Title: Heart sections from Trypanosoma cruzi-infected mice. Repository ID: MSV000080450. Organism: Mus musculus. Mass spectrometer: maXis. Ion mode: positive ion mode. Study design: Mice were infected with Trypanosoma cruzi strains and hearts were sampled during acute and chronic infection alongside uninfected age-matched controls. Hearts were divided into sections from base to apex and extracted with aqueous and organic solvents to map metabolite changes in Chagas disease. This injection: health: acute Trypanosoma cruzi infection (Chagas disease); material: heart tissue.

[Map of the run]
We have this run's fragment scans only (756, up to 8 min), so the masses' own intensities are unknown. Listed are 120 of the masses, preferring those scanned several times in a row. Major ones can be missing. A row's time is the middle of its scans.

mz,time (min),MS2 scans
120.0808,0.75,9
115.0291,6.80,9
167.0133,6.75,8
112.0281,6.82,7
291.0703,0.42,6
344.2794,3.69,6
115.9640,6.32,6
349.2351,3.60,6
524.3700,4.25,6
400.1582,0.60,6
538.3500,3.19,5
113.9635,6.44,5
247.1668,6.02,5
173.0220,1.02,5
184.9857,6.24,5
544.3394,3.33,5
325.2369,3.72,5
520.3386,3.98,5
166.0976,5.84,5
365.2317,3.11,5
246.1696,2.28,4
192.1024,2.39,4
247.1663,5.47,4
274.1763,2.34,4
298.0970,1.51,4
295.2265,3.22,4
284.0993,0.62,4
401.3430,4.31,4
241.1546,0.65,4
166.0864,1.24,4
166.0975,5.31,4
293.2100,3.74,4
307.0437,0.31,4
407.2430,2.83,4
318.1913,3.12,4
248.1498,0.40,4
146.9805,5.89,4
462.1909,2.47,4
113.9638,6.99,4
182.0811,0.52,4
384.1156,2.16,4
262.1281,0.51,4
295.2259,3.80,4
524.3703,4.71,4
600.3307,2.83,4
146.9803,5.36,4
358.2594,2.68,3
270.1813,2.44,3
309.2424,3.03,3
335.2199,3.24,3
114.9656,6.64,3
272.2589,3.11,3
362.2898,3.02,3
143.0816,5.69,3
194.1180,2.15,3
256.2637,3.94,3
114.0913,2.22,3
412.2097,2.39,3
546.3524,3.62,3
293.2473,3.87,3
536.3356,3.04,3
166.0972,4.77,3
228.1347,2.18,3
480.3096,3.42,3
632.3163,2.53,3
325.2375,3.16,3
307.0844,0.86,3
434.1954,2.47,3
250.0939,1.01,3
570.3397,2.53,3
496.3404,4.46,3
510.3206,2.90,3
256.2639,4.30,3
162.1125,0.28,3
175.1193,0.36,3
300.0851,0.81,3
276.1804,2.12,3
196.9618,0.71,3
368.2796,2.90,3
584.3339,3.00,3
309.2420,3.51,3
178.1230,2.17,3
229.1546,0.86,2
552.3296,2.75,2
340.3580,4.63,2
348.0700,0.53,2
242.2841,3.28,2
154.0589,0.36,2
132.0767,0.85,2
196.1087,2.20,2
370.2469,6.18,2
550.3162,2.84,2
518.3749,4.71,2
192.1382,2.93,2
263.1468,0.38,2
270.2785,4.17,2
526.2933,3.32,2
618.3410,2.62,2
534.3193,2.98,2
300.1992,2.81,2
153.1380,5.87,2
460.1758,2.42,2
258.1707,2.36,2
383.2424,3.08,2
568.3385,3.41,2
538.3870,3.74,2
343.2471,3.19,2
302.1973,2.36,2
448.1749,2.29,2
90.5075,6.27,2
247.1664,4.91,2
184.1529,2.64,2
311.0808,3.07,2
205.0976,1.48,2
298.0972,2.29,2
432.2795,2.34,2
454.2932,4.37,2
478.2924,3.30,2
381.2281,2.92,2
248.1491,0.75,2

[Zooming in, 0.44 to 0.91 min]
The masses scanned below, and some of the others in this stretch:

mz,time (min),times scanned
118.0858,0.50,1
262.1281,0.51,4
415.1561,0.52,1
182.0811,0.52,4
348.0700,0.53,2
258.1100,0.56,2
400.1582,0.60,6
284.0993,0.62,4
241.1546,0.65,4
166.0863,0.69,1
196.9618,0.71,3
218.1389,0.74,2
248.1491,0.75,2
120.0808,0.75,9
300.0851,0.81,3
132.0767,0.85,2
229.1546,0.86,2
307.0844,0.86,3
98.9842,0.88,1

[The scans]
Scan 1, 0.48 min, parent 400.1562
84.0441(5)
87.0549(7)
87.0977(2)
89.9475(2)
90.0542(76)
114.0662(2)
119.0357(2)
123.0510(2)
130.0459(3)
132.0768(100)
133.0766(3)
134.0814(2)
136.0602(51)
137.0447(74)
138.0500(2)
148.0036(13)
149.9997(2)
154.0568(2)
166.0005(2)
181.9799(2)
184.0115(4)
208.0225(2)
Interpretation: Low-mass fragments fit 90.0542 C3H8NO2+, 87.0549 C3H7N2O+.

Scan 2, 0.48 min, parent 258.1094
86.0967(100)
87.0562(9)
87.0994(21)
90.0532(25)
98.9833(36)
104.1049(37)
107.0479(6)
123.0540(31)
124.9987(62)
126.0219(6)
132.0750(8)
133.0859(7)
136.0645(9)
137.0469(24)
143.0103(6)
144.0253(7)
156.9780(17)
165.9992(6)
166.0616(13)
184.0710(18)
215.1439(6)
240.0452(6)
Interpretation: Composition C8H21NO6P+; not identified further. Confidence 1.00.
Peak assignments: 86.0967: C5H12N+ (loss of C3H9O6P); 90.0532: C3H8NO2+ (loss of C5H13O4P); 98.9833: H4O4P+ (loss of C8H17NO2); 107.0479: C7H7O+; 124.9987: C2H6O4P+ (loss of C6H15NO2); 133.0859: C6H13O3+ (loss of C2H8NO3P); 143.0103: C2H8O5P+ (loss of C6H13NO); 166.0616: C5H13NO3P+ (loss of C3H8O3)

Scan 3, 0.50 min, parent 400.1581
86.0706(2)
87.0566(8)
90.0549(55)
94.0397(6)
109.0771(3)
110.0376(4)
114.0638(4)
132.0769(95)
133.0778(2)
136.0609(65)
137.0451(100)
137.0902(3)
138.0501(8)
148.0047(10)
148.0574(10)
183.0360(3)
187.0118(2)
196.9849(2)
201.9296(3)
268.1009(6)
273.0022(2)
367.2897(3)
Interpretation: Low-mass fragments fit 90.0549 C3H8NO2+, 87.0566 C3H7N2O+.

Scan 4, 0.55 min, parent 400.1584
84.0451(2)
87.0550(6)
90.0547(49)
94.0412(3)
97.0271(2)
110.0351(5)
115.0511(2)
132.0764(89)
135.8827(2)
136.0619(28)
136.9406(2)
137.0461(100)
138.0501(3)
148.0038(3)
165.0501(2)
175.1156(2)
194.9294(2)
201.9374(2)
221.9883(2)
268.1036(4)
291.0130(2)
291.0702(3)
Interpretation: Low-mass fragments fit 90.0547 C3H8NO2+, 87.0550 C3H7N2O+.

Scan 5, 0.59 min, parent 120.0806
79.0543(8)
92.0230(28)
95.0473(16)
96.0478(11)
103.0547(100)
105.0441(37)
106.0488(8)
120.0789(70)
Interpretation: Losses from the precursor: NH3 to 103.0547. Low-mass fragments fit 103.0547 C8H7+, 79.0543 C6H7+.

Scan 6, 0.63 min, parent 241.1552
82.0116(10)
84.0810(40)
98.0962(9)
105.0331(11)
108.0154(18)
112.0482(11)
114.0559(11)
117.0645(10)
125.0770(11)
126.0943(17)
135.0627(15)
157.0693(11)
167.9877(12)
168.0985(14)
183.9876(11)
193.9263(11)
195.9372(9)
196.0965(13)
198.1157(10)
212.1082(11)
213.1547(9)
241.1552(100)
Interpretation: Tentative composition C12H21N2O3+. A better scan would help confirm this.

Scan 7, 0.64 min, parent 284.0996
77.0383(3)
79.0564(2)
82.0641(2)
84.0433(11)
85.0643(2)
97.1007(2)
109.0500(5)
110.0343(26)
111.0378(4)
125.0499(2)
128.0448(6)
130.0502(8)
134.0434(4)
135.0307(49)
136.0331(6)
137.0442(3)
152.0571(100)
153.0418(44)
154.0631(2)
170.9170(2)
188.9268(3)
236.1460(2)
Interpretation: Ion C10H14N5O5+, likely [M+H]+ of C10H13N5O5; structure open. Confidence 0.94. Class: Purine nucleosides.
Structure candidates for C10H13N5O5 [M+H]+, most likely first: 0.41 Guanosine, Nc1nc2c(ncn2C2OC(CO)C(O)C2O)c(=O)[nH]1; 0.59 other
Peak assignments: 84.0433: C4H6NO+; 110.0343: C4H4N3O+ (loss of C6H10N2O4); 128.0448: C4H6N3O2+ (loss of C6H8N2O3); 130.0502: C5H8NO3+ (loss of C5H6N4O2); 135.0307: C5H3N4O+ (loss of C5H11NO4); 152.0571: C5H6N5O+ (loss of C5H8O4)

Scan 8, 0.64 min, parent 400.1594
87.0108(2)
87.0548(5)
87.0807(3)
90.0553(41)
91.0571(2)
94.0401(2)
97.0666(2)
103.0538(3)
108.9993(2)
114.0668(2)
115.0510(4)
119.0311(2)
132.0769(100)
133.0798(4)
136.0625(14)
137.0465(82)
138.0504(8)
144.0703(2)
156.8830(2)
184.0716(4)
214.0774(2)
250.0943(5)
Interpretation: Low-mass fragments fit 90.0553 C3H8NO2+, 87.0548 C3H7N2O+.

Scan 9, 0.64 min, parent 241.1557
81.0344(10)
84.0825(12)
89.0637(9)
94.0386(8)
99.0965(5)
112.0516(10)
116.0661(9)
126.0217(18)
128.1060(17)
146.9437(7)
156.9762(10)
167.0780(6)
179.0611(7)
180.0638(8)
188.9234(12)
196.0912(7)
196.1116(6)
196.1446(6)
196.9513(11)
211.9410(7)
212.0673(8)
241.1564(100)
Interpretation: Tentative composition C12H21N2O3+. A better scan would help confirm this.

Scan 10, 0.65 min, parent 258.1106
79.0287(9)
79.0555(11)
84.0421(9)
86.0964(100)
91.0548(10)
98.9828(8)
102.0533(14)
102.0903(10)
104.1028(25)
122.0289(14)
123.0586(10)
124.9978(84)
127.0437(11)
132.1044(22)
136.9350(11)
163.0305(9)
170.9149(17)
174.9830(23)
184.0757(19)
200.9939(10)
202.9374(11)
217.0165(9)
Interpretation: Tentative composition C8H21NO6P+. Much of the strong signal is not assigned to this ion.

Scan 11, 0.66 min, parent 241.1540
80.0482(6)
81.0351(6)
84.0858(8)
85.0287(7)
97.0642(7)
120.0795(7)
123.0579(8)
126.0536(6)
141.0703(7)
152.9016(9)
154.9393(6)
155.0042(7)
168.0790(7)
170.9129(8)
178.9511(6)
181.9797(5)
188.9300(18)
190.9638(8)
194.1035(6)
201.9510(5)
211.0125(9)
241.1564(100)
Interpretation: Tentative composition C12H21N2O3+. A better scan would help confirm this.

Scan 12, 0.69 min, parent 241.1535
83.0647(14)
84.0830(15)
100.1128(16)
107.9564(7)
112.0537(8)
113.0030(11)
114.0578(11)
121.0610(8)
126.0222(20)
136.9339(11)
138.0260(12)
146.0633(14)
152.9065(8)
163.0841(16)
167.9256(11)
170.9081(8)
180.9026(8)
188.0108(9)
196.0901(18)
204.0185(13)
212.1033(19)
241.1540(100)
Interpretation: Tentative composition C12H21N2O3+. A better scan would help confirm this.

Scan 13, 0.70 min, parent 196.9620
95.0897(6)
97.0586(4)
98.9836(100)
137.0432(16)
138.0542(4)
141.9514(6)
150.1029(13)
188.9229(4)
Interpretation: Likely inorganic or metal-containing ion. A better scan would help confirm this. Confidence 0.69.

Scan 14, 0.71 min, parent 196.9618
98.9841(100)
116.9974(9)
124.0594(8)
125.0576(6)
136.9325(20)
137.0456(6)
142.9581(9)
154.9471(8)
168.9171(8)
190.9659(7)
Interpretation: Likely inorganic or metal-containing ion. Confidence 0.80.

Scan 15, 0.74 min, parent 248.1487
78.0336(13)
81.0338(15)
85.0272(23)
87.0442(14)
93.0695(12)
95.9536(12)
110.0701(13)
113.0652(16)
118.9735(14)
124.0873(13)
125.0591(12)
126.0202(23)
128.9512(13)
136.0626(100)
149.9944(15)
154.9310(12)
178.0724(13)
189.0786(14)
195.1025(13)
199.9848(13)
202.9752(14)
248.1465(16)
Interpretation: Composition C11H22NO5+; not identified further. A better scan would help confirm this. Much of the strong signal is not assigned to this ion.

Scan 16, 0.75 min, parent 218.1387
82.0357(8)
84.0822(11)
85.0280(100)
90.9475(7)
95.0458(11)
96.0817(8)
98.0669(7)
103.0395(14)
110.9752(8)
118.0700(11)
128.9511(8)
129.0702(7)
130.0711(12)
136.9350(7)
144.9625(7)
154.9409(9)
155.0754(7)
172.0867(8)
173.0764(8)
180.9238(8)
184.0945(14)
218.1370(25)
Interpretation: Composition C10H20NO4+; not identified further. Confidence 0.93.
Peak assignments: 84.0822: C5H10N+ (loss of C5H10O4); 85.0280: C4H5O2+ (loss of C6H15NO2); 96.0817: C6H10N+ (loss of C4H10O4); 103.0395: C4H7O3+ (loss of C6H13NO); 129.0702: C10H9+; 218.1370: C10H20NO4+ precursor

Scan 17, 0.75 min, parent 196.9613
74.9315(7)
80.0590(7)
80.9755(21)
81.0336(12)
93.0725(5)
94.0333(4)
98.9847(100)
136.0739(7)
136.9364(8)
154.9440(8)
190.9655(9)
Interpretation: Likely inorganic or metal-containing ion. Confidence 0.80.

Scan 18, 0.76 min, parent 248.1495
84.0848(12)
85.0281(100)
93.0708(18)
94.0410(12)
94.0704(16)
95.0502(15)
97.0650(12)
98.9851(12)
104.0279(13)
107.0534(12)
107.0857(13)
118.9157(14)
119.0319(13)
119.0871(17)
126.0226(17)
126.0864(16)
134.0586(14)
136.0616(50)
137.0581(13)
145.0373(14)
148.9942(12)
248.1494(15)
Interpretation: A weak lead: CAR 4:0;O, C11H21NO5, [M+H]+. A better scan would help confirm this. Confidence 0.56.
Peak assignments: 85.0281: C4H5O2+ (loss of C7H17NO3); 93.0708: C7H9+; 95.0502: C6H7O+; 97.0650: C6H9O+ (loss of C5H13NO4); 107.0857: C8H11+; 134.0586: C8H8NO+; 136.0616: C4H10NO4+ (loss of C7H12O); 137.0581: C8H9O2+; 248.1494: C11H22NO5+ precursor

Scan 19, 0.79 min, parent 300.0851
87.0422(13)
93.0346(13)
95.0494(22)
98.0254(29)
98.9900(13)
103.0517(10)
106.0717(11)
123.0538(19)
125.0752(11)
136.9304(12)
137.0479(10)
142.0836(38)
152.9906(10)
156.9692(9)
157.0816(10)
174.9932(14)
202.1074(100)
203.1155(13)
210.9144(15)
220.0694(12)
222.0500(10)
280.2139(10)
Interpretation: Ion C9H19NO8P+, likely [M+H]+ of C9H18NO8P; structure open.

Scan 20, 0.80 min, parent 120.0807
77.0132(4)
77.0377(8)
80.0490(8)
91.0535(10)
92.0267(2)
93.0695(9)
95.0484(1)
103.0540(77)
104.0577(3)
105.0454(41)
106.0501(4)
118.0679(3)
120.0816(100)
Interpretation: Composition C8H10N+; not identified further. Confidence 1.00.
Peak assignments: 77.0377: C6H5+ (loss of C2H5N); 80.0490: C5H6N+ (loss of C3H4); 91.0535: C7H7+ (loss of CH3N); 93.0695: C7H9+ (loss of HCN); 103.0540: C8H7+ (loss of NH3); 120.0816: C8H10N+ precursor

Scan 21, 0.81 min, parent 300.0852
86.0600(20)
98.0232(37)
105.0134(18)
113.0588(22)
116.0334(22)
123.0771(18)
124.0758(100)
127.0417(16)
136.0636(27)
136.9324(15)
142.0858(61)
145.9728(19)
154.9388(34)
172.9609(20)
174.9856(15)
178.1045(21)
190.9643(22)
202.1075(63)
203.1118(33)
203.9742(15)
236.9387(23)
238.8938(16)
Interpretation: Tentative composition C9H19NO8P+. Confidence 0.66.
Structure candidates for C9H18NO8P [M+H]+, most likely first: 0.46 Phosphopantothenic acid, CC(C)(COP(=O)(O)O)C(O)C(=O)NCCC(=O)O; 0.54 other
Peak assignments: 86.0600: C4H8NO+; 98.0232: C4H4NO2+; 113.0588: C6H9O2+ (loss of C3H10NO6P); 116.0334: C4H6NO3+ (loss of C5H13O5P); 124.0758: C7H10NO+; 142.0858: C7H12NO2+ (loss of C2H7O6P); 154.9388: CO7P+ (loss of C8H19NO); 202.1075: C9H16NO4+ (loss of H3PO4)

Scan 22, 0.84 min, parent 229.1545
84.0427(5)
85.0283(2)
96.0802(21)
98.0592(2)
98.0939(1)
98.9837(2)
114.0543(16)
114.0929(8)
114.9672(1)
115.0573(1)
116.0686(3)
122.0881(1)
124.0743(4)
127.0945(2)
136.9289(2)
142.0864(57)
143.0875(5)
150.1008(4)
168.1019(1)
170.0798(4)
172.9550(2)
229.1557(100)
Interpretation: Tentatively Tmap, CC(C(=O)N1CCCC1C(=O)[O-])[N+](C)(C)C (C11H21N2O3, [M]+). Confidence 0.66.
Structure candidates, most likely first: 0.66 Tmap, CC(C(=O)N1CCCC1C(=O)[O-])[N+](C)(C)C as [M]+; 0.03 C[N+](C)(C)CCC(=O)N1CCCC1C(=O)O as [M]+ (in silico); 0.31 other
Peak assignments: 84.0427: C4H6NO+ (loss of C7H15NO2); 96.0802: C6H10N+ (loss of C5H11NO3); 98.0592: C5H8NO+ (loss of C6H13NO2); 114.0543: C5H8NO2+ (loss of C6H13NO); 124.0743: C7H10NO+ (loss of C4H11NO2); 142.0864: C7H12NO2+ (loss of C4H9NO); 170.0798: C8H12NO3+ (loss of C3H9N); 229.1557: C11H21N2O3+ precursor

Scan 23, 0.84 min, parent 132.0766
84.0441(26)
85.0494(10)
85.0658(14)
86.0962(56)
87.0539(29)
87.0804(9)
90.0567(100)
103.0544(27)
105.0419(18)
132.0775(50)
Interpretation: [M+H]+ of C4H9N3O2, probably Creatine, CN(CC(=O)O)C(=N)N. Much of the strong signal is not assigned to this ion.

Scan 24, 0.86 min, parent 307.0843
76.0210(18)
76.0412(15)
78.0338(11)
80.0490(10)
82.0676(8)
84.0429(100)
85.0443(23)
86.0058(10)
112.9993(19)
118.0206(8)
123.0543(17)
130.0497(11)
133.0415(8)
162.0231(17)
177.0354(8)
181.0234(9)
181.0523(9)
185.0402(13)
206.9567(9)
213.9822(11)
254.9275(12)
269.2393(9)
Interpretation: Tentative composition C16H11N4O3+. This spectrum alone may not be enough to confirm it.

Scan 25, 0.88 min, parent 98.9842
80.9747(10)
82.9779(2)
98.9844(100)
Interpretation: Tentative composition H4O4P+. Possibly formed in the source. Confidence 0.85.
Peak assignments: 80.9747: H2O3P+ (loss of H2O); 98.9844: H4O4P+ precursor

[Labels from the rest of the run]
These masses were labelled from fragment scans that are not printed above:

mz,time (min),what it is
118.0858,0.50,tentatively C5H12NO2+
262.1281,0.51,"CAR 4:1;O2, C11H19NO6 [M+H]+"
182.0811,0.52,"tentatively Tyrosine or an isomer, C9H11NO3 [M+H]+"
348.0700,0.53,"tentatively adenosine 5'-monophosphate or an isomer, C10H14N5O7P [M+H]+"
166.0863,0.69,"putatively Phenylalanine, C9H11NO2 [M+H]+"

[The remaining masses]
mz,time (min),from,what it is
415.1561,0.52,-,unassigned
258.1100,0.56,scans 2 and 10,C8H21NO6P+
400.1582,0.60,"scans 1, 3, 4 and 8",unassigned
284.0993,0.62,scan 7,probably C10H13N5O5 [M+H]+
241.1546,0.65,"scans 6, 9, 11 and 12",tentatively C12H21N2O3+
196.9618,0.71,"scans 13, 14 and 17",probably an inorganic or metal-containing ion
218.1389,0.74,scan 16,C10H20NO4+
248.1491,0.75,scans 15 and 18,"tentatively CAR 4:0;O, C11H21NO5 [M+H]+"
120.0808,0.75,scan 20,C8H10N+
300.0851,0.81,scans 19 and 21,probably C9H18NO8P [M+H]+
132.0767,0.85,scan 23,"likely Creatine, C4H9N3O2 [M+H]+ (the spectrum may be mixed)"
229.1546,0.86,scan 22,"tentatively Tmap, C11H21N2O3 [M]+"
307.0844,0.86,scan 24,tentatively C16H11N4O3+
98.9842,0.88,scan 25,tentatively H4O4P+